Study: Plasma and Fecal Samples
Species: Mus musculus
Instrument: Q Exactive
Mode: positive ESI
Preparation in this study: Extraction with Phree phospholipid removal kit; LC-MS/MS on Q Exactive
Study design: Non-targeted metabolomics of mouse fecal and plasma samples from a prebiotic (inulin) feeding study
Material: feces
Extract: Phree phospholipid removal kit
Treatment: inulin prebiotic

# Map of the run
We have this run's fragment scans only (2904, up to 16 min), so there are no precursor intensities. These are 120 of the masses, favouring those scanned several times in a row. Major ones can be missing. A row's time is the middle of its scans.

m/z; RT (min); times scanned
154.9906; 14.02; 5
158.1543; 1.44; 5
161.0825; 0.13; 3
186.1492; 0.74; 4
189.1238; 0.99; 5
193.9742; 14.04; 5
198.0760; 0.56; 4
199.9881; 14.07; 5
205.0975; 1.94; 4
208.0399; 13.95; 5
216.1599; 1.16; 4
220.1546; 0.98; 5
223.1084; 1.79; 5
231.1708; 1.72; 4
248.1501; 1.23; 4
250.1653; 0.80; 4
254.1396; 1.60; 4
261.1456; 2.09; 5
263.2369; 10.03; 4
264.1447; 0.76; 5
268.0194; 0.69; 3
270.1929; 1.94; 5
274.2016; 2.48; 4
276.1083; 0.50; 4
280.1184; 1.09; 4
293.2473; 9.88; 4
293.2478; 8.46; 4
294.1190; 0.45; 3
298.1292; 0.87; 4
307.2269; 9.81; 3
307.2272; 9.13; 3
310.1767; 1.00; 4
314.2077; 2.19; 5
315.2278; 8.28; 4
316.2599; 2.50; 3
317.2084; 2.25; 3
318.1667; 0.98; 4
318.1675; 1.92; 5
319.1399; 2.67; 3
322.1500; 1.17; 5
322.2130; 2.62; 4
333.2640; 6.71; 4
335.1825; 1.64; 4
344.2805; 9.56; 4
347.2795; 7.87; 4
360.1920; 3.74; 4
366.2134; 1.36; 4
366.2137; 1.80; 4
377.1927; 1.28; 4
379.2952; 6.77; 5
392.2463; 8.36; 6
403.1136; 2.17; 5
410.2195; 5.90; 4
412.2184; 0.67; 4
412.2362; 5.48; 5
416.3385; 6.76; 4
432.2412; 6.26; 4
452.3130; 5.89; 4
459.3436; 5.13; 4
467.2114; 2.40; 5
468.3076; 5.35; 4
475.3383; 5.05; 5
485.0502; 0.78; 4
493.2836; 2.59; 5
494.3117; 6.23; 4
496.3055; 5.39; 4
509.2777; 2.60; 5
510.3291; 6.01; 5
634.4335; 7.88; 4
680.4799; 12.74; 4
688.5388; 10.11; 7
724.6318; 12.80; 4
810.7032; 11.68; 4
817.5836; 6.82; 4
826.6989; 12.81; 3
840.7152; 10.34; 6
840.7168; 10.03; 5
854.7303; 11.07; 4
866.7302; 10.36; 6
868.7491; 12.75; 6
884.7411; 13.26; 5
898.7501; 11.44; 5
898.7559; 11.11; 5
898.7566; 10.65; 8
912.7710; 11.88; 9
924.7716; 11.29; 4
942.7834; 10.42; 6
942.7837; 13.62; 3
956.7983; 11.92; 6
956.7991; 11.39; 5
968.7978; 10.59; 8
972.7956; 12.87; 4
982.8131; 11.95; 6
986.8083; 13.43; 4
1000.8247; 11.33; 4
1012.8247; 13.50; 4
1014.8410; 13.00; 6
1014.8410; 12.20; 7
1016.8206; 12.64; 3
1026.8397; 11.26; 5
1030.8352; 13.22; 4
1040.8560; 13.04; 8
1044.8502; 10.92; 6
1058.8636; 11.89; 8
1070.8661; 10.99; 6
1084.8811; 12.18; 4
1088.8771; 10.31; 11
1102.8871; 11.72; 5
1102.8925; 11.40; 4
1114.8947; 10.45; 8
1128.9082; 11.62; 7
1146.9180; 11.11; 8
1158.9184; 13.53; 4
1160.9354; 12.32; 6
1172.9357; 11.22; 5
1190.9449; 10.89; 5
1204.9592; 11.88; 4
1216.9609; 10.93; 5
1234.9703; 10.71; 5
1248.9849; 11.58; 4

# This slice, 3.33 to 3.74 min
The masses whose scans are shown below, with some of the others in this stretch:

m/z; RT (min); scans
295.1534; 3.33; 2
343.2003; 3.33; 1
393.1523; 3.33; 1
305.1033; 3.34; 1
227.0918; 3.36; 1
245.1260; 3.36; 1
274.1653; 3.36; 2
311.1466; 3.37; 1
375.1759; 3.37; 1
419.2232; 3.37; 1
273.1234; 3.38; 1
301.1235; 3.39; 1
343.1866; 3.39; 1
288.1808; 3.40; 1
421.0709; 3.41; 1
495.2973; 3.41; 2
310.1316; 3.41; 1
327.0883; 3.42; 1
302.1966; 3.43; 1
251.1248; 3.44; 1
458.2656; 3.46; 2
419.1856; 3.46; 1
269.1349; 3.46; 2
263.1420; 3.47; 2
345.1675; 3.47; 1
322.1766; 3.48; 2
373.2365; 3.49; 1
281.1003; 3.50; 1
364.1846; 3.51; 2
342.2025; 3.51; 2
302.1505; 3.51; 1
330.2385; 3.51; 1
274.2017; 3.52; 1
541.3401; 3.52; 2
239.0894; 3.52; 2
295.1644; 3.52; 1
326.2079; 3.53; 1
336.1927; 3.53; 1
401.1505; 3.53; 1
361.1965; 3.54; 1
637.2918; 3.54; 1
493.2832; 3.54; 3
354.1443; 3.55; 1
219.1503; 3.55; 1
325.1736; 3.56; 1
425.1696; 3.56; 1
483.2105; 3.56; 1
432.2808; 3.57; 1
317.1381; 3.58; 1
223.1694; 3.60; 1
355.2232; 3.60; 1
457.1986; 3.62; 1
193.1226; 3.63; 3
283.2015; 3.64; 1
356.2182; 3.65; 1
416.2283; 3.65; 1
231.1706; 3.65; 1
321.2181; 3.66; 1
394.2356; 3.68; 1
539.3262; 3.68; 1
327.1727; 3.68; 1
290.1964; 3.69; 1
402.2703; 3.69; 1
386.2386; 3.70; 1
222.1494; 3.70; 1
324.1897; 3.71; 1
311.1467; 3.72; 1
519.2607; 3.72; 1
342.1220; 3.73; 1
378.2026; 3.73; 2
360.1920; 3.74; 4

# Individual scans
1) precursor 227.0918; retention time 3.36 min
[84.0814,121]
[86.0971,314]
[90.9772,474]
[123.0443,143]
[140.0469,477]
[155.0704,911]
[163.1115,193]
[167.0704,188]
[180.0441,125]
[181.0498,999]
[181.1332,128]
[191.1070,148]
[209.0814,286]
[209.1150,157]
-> Precursor loses H2O to 209.0814, C2H6O to 181.0498, C2H4O2 to 167.0704. Fragments with one fitting formula: 123.0443 C7H7O2+, 84.0814 C5H10N+. No formula scored well. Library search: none.

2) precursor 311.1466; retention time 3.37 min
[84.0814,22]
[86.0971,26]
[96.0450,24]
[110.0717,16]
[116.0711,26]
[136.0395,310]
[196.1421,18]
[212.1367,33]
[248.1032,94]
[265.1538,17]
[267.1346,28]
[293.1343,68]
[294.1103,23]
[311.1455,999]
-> Ion formula probably C14H24NaO6+. This ion alone may not settle the call.

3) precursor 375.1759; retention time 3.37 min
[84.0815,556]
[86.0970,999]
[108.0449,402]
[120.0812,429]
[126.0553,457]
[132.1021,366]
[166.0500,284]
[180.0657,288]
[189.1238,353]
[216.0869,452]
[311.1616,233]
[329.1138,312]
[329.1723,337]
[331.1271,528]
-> Precursor loses CH2O2 to 329.1723, CH2O2 + H2O to 311.1616. Formula candidates: C16H27N2O8+, score 0.88. Top candidate: [M+H]+ of C16H26N2O8. Assuming C16H27N2O8+: fragments: 329.1723 C15H25N2O6+, 311.1616 C15H23N2O5+, 216.0869 C9H14NO5+, 189.1238 C8H17N2O3+, 180.0657 C9H10NO3+, 166.0500 C8H8NO3+, 132.1021 C6H14NO2+, 126.0553 C6H8NO2+, 120.0812 C8H10N+, 108.0449 C6H6NO+, 86.0970 C5H12N+, 84.0815 C5H10N+. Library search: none.

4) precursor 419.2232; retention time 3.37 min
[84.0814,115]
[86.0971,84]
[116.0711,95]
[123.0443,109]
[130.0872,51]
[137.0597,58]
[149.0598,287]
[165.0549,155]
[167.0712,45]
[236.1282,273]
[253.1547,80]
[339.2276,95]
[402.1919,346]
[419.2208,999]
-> Fragments with one fitting formula: 167.0712 C9H11O3+, 130.0872 C6H12NO2+, 123.0443 C7H7O2+, 116.0711 C5H10NO2+, 86.0971 C5H12N+, 84.0814 C5H10N+. Possible markers: 86.0971 (leucine or isoleucine immonium), 84.0814 (lysine or pipecolate immonium). No formula scored well. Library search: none.

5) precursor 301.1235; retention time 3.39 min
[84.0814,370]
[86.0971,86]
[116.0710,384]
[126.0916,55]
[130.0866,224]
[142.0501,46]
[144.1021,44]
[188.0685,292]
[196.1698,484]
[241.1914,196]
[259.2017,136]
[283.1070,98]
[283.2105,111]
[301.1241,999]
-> Fragments with one fitting formula: 142.0501 C6H8NO3+, 130.0866 C6H12NO2+, 116.0710 C5H10NO2+, 86.0971 C5H12N+, 84.0814 C5H10N+. Possible markers: 86.0971 (leucine or isoleucine immonium), 84.0814 (lysine or pipecolate immonium). No formula scored well. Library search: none.

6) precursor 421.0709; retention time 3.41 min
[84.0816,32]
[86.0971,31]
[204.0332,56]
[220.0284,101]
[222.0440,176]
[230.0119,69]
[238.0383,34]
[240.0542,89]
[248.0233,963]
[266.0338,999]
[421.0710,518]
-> Formula candidates: C18H17N2O8S+, score 0.37. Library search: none.

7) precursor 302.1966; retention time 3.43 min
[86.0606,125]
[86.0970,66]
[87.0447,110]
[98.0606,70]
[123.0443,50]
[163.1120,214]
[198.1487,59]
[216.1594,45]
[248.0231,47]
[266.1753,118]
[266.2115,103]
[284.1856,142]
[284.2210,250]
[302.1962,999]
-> Likely formula C15H27NO5 ([M+H]+, ion C15H28NO5+). Estimated probability 0.90. Likely class: Carboxylic acids and derivatives.
Assigned peaks:
  302.1962 = C15H28NO5+ (precursor)
  284.1856 = C15H26NO4+ (loss of H2O)
  266.1753 = C15H24NO3+ (loss of 2 H2O)
  216.1594 = C11H22NO3+ (loss of C4H6O2)
  198.1487 = C11H20NO2+
  163.1120 = C11H15O+
  123.0443 = C7H7O2+
  98.0606 = C5H8NO+
  87.0447 = C4H7O2+
  86.0970 = C5H12N+
  86.0606 = C4H8NO+

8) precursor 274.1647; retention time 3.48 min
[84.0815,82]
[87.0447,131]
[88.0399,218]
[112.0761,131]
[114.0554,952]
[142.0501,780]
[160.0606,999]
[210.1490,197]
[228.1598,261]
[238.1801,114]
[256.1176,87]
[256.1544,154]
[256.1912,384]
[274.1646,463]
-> Likely formula C13H23NO5 ([M+H]+, ion C13H24NO5+). Estimated probability 0.95. Likely class: Carboxylic acids and derivatives.
Assigned peaks:
  274.1646 = C13H24NO5+ (precursor)
  256.1544 = C13H22NO4+ (loss of H2O)
  228.1598 = C12H22NO3+ (loss of CH2O2)
  210.1490 = C12H20NO2+ (loss of CH2O2 + H2O)
  160.0606 = C6H10NO4+
  142.0501 = C6H8NO3+
  114.0554 = C5H8NO2+
  112.0761 = C6H10NO+
  88.0399 = C3H6NO2+
  87.0447 = C4H7O2+
  84.0815 = C5H10N+

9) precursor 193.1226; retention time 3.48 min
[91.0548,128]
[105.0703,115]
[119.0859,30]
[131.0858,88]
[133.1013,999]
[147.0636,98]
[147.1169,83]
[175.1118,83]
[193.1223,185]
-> Ion formula C12H17O2+; adduct and structure open. Estimated probability 1.00.
Assigned peaks:
  193.1223 = C12H17O2+ (precursor)
  175.1118 = C12H15O+ (loss of H2O)
  147.1169 = C11H15+ (loss of CH2O2)
  133.1013 = C10H13+ (loss of C2H4O2)
  131.0858 = C10H11+ (loss of C2H6O2)
  105.0703 = C8H9+ (loss of C4H8O2)
  91.0548 = C7H7+

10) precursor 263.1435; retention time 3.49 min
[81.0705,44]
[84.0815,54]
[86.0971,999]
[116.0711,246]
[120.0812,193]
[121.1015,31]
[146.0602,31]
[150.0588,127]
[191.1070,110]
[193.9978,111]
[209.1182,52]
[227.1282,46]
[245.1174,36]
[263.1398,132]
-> Likely formula C11H22N2O3S ([M+H]+, ion C11H23N2O3S+). Estimated probability 0.82. Likely class: Carboxylic acids and derivatives. A better scan would help confirm this.
Assigned peaks:
  263.1398 = C11H23N2O3S+ (precursor)
  150.0588 = C5H12NO2S+
  120.0812 = C8H10N+
  116.0711 = C5H10NO2+
  86.0971 = C5H12N+
  84.0815 = C5H10N+
  81.0705 = C6H9+
Ranked candidates for C11H22N2O3S [M+H]+:
  Leu-met, CSCCC(NC(=O)C(N)CC(C)C)C(=O)O 14%
  H-Ile-Met-OH, CCC(C)C(N)C(=O)NC(CCSC)C(=O)O 6%
  other 80%

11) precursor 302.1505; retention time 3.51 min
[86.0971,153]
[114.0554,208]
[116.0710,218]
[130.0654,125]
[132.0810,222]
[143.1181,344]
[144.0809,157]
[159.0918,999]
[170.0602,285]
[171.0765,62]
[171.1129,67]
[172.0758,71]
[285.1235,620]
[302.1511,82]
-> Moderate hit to trp-pro, NC(Cc1c[nH]c2ccccc12)C(=O)N1CCCC1C(=O)O; C16H19N3O3 as [M+H]+. The formula is firmer than the structure.
Assigned peaks:
  302.1511 = C16H20N3O3+ (precursor)
  285.1235 = C16H17N2O3+ (loss of NH3)
  170.0602 = C11H8NO+
  159.0918 = C10H11N2+
  144.0809 = C10H10N+
  132.0810 = C9H10N+

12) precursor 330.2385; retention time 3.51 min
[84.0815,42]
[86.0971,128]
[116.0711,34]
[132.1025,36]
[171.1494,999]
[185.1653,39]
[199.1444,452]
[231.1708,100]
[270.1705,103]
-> Likely formula C16H31N3O4 ([M+H]+, ion C16H32N3O4+). Estimated probability 0.99.
Assigned peaks:
  270.1705 = C14H24NO4+ (loss of C2H8N2)
  231.1708 = C11H23N2O3+ (loss of C5H9NO)
  199.1444 = C10H19N2O2+
  171.1494 = C9H19N2O+
  86.0971 = C5H12N+
  84.0815 = C5H10N+

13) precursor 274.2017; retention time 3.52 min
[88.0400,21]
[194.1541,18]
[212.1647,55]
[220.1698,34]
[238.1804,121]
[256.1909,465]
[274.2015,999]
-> Likely formula C14H27NO4 ([M+H]+, ion C14H28NO4+). Estimated probability 0.96.
Assigned peaks:
  274.2015 = C14H28NO4+ (precursor)
  256.1909 = C14H26NO3+ (loss of H2O)
  238.1804 = C14H24NO2+ (loss of 2 H2O)
  220.1698 = C14H22NO+ (loss of 3 H2O)
  212.1647 = C12H22NO2+ (loss of C2H6O2)
  88.0400 = C3H6NO2+

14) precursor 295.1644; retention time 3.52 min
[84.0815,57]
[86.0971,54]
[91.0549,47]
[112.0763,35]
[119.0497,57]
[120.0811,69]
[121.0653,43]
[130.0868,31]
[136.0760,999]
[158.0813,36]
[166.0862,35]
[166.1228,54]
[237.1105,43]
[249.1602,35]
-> Likely formula C15H22N2O4 ([M+H]+, ion C15H23N2O4+). Estimated probability 0.94. Likely class: Carboxylic acids and derivatives.
Assigned peaks:
  166.1228 = C10H16NO+
  136.0760 = C8H10NO+
  121.0653 = C8H9O+
  120.0811 = C8H10N+
  119.0497 = C8H7O+
  91.0549 = C7H7+
  86.0971 = C5H12N+
  84.0815 = C5H10N+
Ranked candidates for C15H22N2O4 [M+H]+:
  H-Tyr-Ile-OH, CCC(C)C(NC(=O)C(N)Cc1ccc(O)cc1)C(=O)O 23%
  H-Tyr-Leu-OH, CC(C)CC(NC(=O)C(N)Cc1ccc(O)cc1)C(=O)O 12%
  other 65%

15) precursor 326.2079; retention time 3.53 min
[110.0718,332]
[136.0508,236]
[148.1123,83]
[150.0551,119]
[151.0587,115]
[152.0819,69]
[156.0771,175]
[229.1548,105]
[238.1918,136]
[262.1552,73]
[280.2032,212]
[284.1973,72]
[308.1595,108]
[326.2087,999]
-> Likely formula C16H27N3O4 ([M+H]+, ion C16H28N3O4+). Estimated probability 0.94.
Assigned peaks:
  326.2087 = C16H28N3O4+ (precursor)
  284.1973 = C14H26N3O3+ (loss of C2H2O)
  280.2032 = C15H26N3O2+ (loss of CH2O2)
  262.1552 = C14H20N3O2+
  238.1918 = C13H24N3O+ (loss of C3H4O3)
  229.1548 = C11H21N2O3+ (loss of C5H7NO)
  156.0771 = C6H10N3O2+
  152.0819 = C7H10N3O+
  150.0551 = C8H8NO2+
  148.1123 = C10H14N+
  136.0508 = C6H6N3O+
  110.0718 = C5H8N3+

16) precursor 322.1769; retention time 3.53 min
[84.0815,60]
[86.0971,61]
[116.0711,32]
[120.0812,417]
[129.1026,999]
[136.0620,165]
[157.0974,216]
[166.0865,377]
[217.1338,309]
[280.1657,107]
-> Likely formula C16H23N3O4 ([M+H]+, ion C16H24N3O4+). Estimated probability 0.97.
Assigned peaks:
  280.1657 = C14H22N3O3+ (loss of C2H2O)
  217.1338 = C13H17N2O+
  166.0865 = C9H12NO2+
  157.0974 = C7H13N2O2+
  129.1026 = C6H13N2O+
  120.0812 = C8H10N+
  86.0971 = C5H12N+
  84.0815 = C5H10N+

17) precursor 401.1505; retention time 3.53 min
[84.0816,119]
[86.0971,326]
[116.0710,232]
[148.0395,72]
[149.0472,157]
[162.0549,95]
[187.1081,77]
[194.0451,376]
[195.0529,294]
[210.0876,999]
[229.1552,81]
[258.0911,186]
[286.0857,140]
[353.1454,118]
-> Fragments with one fitting formula: 116.0710 C5H10NO2+, 86.0971 C5H12N+, 84.0816 C5H10N+. Possible markers: 86.0971 (leucine or isoleucine immonium). No formula scored well. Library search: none.

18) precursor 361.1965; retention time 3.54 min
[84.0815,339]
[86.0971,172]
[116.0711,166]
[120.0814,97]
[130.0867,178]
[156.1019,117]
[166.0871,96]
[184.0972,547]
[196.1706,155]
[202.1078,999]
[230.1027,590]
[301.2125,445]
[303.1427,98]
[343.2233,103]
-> Ion formula probably C16H29N2O7+. Estimated probability 0.80.
Assigned peaks:
  230.1027 = C10H16NO5+
  202.1078 = C9H16NO4+
  196.1706 = C12H22NO+
  184.0972 = C9H14NO3+
  166.0871 = C9H12NO2+
  156.1019 = C8H14NO2+
  130.0867 = C6H12NO2+
  120.0814 = C8H10N+
  116.0711 = C5H10NO2+
  86.0971 = C5H12N+
  84.0815 = C5H10N+

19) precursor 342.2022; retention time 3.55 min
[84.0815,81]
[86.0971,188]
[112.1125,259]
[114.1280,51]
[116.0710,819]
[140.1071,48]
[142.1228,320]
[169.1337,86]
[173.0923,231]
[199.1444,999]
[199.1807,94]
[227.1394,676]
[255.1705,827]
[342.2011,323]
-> Likely formula C16H27N3O5 ([M+H]+, ion C16H28N3O5+). Estimated probability 0.77.
Assigned peaks:
  342.2011 = C16H28N3O5+ (precursor)
  255.1705 = C13H23N2O3+ (loss of C3H5NO2)
  227.1394 = C11H19N2O3+
  199.1807 = C11H23N2O+
  199.1444 = C10H19N2O2+
  173.0923 = C7H13N2O3+
  169.1337 = C9H17N2O+
  142.1228 = C8H16NO+
  140.1071 = C8H14NO+
  116.0710 = C5H10NO2+
  114.1280 = C7H16N+
  112.1125 = C7H14N+
  86.0971 = C5H12N+
  84.0815 = C5H10N+

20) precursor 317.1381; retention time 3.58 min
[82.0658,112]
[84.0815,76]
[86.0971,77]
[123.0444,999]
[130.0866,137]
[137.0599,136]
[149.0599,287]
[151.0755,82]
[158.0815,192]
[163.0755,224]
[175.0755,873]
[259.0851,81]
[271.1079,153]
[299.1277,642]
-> Ion formula C18H21O5+; adduct and structure open. Estimated probability 1.00.
Assigned peaks:
  299.1277 = C18H19O4+ (loss of H2O)
  175.0755 = C11H11O2+
  163.0755 = C10H11O2+
  151.0755 = C9H11O2+
  149.0599 = C9H9O2+
  137.0599 = C8H9O2+
  123.0444 = C7H7O2+

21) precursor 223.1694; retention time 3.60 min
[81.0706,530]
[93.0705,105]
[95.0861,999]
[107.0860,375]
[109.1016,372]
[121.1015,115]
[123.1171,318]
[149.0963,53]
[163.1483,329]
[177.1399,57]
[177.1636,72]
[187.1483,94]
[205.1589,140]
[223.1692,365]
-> Ion formula C14H23O2+; adduct and structure open. Estimated probability 1.00.
Assigned peaks:
  223.1692 = C14H23O2+ (precursor)
  205.1589 = C14H21O+ (loss of H2O)
  187.1483 = C14H19+ (loss of 2 H2O)
  177.1636 = C13H21+ (loss of CH2O2)
  163.1483 = C12H19+ (loss of C2H4O2)
  149.0963 = C10H13O+ (loss of C4H10O)
  123.1171 = C9H15+
  121.1015 = C9H13+
  109.1016 = C8H13+
  107.0860 = C8H11+
  95.0861 = C7H11+
  93.0705 = C7H9+
  81.0706 = C6H9+

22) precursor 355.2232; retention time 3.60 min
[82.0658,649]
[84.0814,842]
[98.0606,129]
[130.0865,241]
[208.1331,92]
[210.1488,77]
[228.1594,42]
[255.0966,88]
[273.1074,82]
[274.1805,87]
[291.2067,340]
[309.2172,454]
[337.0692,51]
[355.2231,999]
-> C18H31N2O5+ fits the precursor's mass; [M+H]+ of C18H30N2O5. Structure not assigned.
Assigned peaks:
  355.2231 = C18H31N2O5+ (precursor)
  309.2172 = C17H29N2O3+ (loss of CH2O2)
  291.2067 = C17H27N2O2+ (loss of CH2O2 + H2O)
  274.1805 = C17H24NO2+
  255.0966 = C11H15N2O5+
  228.1594 = C12H22NO3+
  210.1488 = C12H20NO2+
  208.1331 = C12H18NO2+
  130.0865 = C6H12NO2+
  98.0606 = C5H8NO+
  84.0814 = C5H10N+
  82.0658 = C5H8N+

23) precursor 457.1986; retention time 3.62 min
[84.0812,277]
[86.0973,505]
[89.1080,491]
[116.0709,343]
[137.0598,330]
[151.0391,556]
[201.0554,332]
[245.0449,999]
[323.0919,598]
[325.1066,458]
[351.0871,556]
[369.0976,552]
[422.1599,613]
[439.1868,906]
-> Ion formula probably C24H29N2O7+. Estimated probability 0.80.
Assigned peaks:
  439.1868 = C24H27N2O6+ (loss of H2O)
  422.1599 = C24H24NO6+ (loss of H2O + NH3)
  369.0976 = C20H17O7+ (loss of C4H12N2)
  325.1066 = C19H17O5+
  323.0919 = C19H15O5+
  245.0449 = C13H9O5+
  201.0554 = C12H9O3+
  151.0391 = C8H7O3+
  137.0598 = C8H9O2+
  116.0709 = C5H10NO2+
  89.1080 = C4H13N2+
  86.0973 = C5H12N+
  84.0812 = C5H10N+

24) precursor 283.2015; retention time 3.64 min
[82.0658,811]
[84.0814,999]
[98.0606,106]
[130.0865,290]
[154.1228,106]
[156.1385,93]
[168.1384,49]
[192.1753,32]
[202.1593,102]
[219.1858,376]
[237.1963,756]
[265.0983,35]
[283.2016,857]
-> Ion formula C15H27N2O3+; adduct and structure open. Estimated probability 0.96. Likely class: Carboxylic acids and derivatives.
Assigned peaks:
  283.2016 = C15H27N2O3+ (precursor)
  237.1963 = C14H25N2O+ (loss of CH2O2)
  219.1858 = C14H23N2+ (loss of CH2O2 + H2O)
  202.1593 = C14H20N+
  168.1384 = C10H18NO+
  156.1385 = C9H18NO+
  154.1228 = C9H16NO+
  130.0865 = C6H12NO2+
  98.0606 = C5H8NO+
  84.0814 = C5H10N+
  82.0658 = C5H8N+

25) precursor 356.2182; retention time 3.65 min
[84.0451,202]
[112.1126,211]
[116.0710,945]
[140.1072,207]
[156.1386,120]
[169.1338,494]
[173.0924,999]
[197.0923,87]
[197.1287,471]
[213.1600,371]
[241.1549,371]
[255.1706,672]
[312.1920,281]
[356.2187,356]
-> Ion formula probably C17H30N3O5+. Estimated probability 0.54.
Assigned peaks:
  356.2187 = C17H30N3O5+ (precursor)
  312.1920 = C15H26N3O4+ (loss of C2H4O)
  255.1706 = C13H23N2O3+
  241.1549 = C12H21N2O3+
  213.1600 = C11H21N2O2+
  197.1287 = C10H17N2O2+
  197.0923 = C9H13N2O3+
  173.0924 = C7H13N2O3+
  169.1338 = C9H17N2O+
  156.1386 = C9H18NO+
  140.1072 = C8H14NO+
  116.0710 = C5H10NO2+
  112.1126 = C7H14N+
  84.0451 = C4H6NO+

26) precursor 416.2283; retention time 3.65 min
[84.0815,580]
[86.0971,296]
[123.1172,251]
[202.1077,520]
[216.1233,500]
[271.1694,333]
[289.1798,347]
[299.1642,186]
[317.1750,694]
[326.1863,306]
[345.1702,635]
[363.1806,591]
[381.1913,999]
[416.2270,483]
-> Ion formula C20H34NO8+; adduct and structure open. Estimated probability 0.99.
Assigned peaks:
  416.2270 = C20H34NO8+ (precursor)
  381.1913 = C20H29O7+ (loss of H2O + NH3)
  363.1806 = C20H27O6+ (loss of 2 H2O + NH3)
  345.1702 = C20H25O5+
  317.1750 = C19H25O4+
  299.1642 = C19H23O3+
  289.1798 = C18H25O3+
  271.1694 = C18H23O2+
  216.1233 = C10H18NO4+
  202.1077 = C9H16NO4+
  123.1172 = C9H15+

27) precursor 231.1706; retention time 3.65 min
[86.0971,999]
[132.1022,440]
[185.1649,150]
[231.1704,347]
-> Likely formula C11H22N2O3 ([M+H]+, ion C11H23N2O3+). Estimated probability 0.92. Likely class: Carboxylic acids and derivatives.
Assigned peaks:
  231.1704 = C11H23N2O3+ (precursor)
  185.1649 = C10H21N2O+ (loss of CH2O2)
  132.1022 = C6H14NO2+ (loss of C5H9NO)
  86.0971 = C5H12N+
Ranked candidates for C11H22N2O3 [M+H]+:
  4-methyl-2-(2-methylpropylcarbamoylamino)pentanoic acid, CC(C)CNC(=O)NC(CC(C)C)C(=O)O 7%
  2-(3-isobutylureido)-3-methylpentanoic acid, CCC(C)C(NC(=O)NCC(C)C)C(=O)O 5%
  other 88%

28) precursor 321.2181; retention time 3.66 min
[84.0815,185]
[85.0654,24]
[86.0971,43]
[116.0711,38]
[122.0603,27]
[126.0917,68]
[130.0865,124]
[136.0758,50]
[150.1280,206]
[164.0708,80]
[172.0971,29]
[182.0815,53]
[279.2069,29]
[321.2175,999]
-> Ion formula probably C18H29N2O3+. Estimated probability 0.74.
Assigned peaks:
  321.2175 = C18H29N2O3+ (precursor)
  279.2069 = C16H27N2O2+ (loss of C2H2O)
  182.0815 = C9H12NO3+
  172.0971 = C8H14NO3+
  164.0708 = C9H10NO2+
  150.1280 = C10H16N+
  136.0758 = C8H10NO+
  130.0865 = C6H12NO2+
  126.0917 = C7H12NO+
  122.0603 = C7H8NO+
  116.0711 = C5H10NO2+
  86.0971 = C5H12N+
  85.0654 = C5H9O+
  84.0815 = C5H10N+

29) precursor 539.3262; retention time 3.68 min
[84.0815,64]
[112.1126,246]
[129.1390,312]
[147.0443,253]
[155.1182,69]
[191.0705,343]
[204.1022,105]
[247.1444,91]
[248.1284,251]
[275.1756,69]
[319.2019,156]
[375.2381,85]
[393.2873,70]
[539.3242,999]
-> Likely formula C30H42N4O5 ([M+H]+, ion C30H43N4O5+). Estimated probability 0.80.
Assigned peaks:
  539.3242 = C30H43N4O5+ (precursor)
  393.2873 = C21H37N4O3+
  375.2381 = C20H31N4O3+
  319.2019 = C18H27N2O3+
  275.1756 = C16H23N2O2+
  248.1284 = C14H18NO3+
  247.1444 = C14H19N2O2+
  204.1022 = C12H14NO2+
  191.0705 = C11H11O3+
  155.1182 = C8H15N2O+
  147.0443 = C9H7O2+
  129.1390 = C7H17N2+
  112.1126 = C7H14N+
  84.0815 = C5H10N+
Ranked candidates for C30H42N4O5 [M+H]+:
  COc1ccc(C=CC(=O)N2CCCCNCCCNC(c3ccc(O)cc3)CC(=O)NCCC2)cc1OC (in silico) 11%
  other 89%

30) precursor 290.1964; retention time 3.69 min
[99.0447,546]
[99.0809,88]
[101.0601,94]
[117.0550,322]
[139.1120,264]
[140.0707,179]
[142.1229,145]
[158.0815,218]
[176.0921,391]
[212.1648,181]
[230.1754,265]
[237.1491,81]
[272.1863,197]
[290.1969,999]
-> Ion formula C14H28NO5+; adduct and structure open. Estimated probability 0.95.
Assigned peaks:
  290.1969 = C14H28NO5+ (precursor)
  272.1863 = C14H26NO4+ (loss of H2O)
  237.1491 = C14H21O3+ (loss of 2 H2O + NH3)
  230.1754 = C12H24NO3+ (loss of C2H4O2)
  212.1648 = C12H22NO2+ (loss of C2H6O3)
  176.0921 = C7H14NO4+
  158.0815 = C7H12NO3+
  142.1229 = C8H16NO+
  140.0707 = C7H10NO2+
  139.1120 = C9H15O+
  117.0550 = C5H9O3+
  101.0601 = C5H9O2+
  99.0809 = C6H11O+
  99.0447 = C5H7O2+

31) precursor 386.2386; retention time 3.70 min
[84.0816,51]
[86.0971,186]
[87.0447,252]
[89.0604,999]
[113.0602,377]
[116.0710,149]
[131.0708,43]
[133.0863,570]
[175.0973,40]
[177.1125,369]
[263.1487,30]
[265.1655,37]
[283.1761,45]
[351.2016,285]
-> Likely formula C16H32O9 ([M+NH4]+, ion C16H36NO9+). A better scan would help confirm this. Estimated probability 0.92.
Assigned peaks:
  351.2016 = C16H31O8+ (loss of H2O + NH3)
  283.1761 = C12H27O7+
  177.1125 = C8H17O4+
  133.0863 = C6H13O3+
  131.0708 = C6H11O3+
  113.0602 = C6H9O2+
  89.0604 = C4H9O2+
  87.0447 = C4H7O2+

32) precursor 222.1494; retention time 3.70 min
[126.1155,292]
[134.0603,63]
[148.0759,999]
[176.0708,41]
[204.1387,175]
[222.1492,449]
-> Ion formula C13H20NO2+; adduct and structure open. Estimated probability 0.99.
Assigned peaks:
  222.1492 = C13H20NO2+ (precursor)
  204.1387 = C13H18NO+ (loss of H2O)
  148.0759 = C9H10NO+ (loss of C4H10O)
  134.0603 = C8H8NO+ (loss of C5H12O)

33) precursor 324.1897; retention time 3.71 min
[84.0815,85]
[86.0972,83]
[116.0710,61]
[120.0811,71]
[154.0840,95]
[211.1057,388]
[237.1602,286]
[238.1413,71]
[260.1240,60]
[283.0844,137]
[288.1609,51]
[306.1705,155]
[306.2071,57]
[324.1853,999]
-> Fragments with one fitting formula: 120.0811 C8H10N+, 116.0710 C5H10NO2+, 86.0972 C5H12N+, 84.0815 C5H10N+. Possible markers: 120.0811 (phenylalanine immonium), 86.0972 (leucine or isoleucine immonium), 84.0815 (lysine or pipecolate immonium). No formula scored well. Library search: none.

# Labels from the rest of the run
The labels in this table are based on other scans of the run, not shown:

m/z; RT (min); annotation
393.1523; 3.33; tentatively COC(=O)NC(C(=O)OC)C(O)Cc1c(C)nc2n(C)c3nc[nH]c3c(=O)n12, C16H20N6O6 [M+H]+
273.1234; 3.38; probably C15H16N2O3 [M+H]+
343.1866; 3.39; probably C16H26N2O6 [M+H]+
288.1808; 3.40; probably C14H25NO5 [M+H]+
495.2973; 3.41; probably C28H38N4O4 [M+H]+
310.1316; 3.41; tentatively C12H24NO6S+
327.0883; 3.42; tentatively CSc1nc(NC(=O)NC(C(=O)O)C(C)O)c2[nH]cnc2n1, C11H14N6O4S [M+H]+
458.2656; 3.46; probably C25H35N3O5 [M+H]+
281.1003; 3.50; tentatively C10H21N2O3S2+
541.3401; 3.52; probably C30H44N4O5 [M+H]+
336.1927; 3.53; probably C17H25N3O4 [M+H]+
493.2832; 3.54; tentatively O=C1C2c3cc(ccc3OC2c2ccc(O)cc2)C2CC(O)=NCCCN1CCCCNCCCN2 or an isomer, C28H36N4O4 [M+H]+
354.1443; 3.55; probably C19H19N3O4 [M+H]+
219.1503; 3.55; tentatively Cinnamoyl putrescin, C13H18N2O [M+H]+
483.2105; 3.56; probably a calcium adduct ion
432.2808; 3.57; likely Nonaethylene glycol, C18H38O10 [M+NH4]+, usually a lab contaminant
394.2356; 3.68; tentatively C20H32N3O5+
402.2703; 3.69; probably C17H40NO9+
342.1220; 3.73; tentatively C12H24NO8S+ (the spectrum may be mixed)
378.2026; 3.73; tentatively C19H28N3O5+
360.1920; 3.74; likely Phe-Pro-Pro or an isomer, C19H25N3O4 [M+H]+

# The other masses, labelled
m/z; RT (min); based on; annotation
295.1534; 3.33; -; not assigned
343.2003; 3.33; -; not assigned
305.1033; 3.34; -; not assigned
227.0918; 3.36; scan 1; not assigned
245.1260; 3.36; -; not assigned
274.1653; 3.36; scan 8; probably C13H23NO5 [M+H]+
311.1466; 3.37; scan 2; tentatively C14H24NaO6+
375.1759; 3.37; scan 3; not assigned
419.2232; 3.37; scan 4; not assigned
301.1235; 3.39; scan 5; not assigned
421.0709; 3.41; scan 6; not assigned
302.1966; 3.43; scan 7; probably C15H27NO5 [M+H]+
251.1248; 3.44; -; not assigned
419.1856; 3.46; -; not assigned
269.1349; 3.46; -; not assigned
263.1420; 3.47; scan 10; probably C11H22N2O3S [M+H]+
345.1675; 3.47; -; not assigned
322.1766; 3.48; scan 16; probably C16H23N3O4 [M+H]+
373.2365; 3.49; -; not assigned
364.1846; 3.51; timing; probably [M+Na]+ of the molecule that gives 342.2025 (C16H27N3O5)
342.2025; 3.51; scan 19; probably C16H27N3O5 [M+H]+
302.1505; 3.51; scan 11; tentatively trp-pro or an isomer, C16H19N3O3 [M+H]+
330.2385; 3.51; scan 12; probably C16H31N3O4 [M+H]+
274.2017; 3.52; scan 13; probably C14H27NO4 [M+H]+
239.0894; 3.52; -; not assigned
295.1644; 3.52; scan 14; probably C15H22N2O4 [M+H]+
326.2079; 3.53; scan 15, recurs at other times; probably C16H27N3O4 [M+H]+ (perhaps background, or a peak's tail)
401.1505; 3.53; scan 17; not assigned
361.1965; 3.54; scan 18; tentatively C16H29N2O7+
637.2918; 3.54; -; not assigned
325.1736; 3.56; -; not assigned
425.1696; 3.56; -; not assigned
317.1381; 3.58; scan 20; C18H21O5+
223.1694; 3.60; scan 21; C14H23O2+
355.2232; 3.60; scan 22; probably C18H30N2O5 [M+H]+
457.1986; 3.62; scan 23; tentatively C24H29N2O7+
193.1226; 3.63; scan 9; C12H17O2+
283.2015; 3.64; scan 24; C15H27N2O3+
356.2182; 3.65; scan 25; tentatively C17H30N3O5+
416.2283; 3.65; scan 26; C20H34NO8+
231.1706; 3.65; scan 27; probably C11H22N2O3 [M+H]+
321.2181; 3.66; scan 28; tentatively C18H29N2O3+
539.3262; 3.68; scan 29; probably C30H42N4O5 [M+H]+
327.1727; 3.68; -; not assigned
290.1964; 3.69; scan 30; C14H28NO5+
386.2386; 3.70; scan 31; probably C16H32O9 [M+NH4]+, in a PEG-type series, so probably a contaminant
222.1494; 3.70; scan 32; C13H20NO2+
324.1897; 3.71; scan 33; not assigned
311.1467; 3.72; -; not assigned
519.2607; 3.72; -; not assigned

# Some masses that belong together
- At 3.51 min, 2 masses probably come from one molecule, C16H27N3O5: 342.2025 [M+H]+ and 364.1846 [M+Na]+.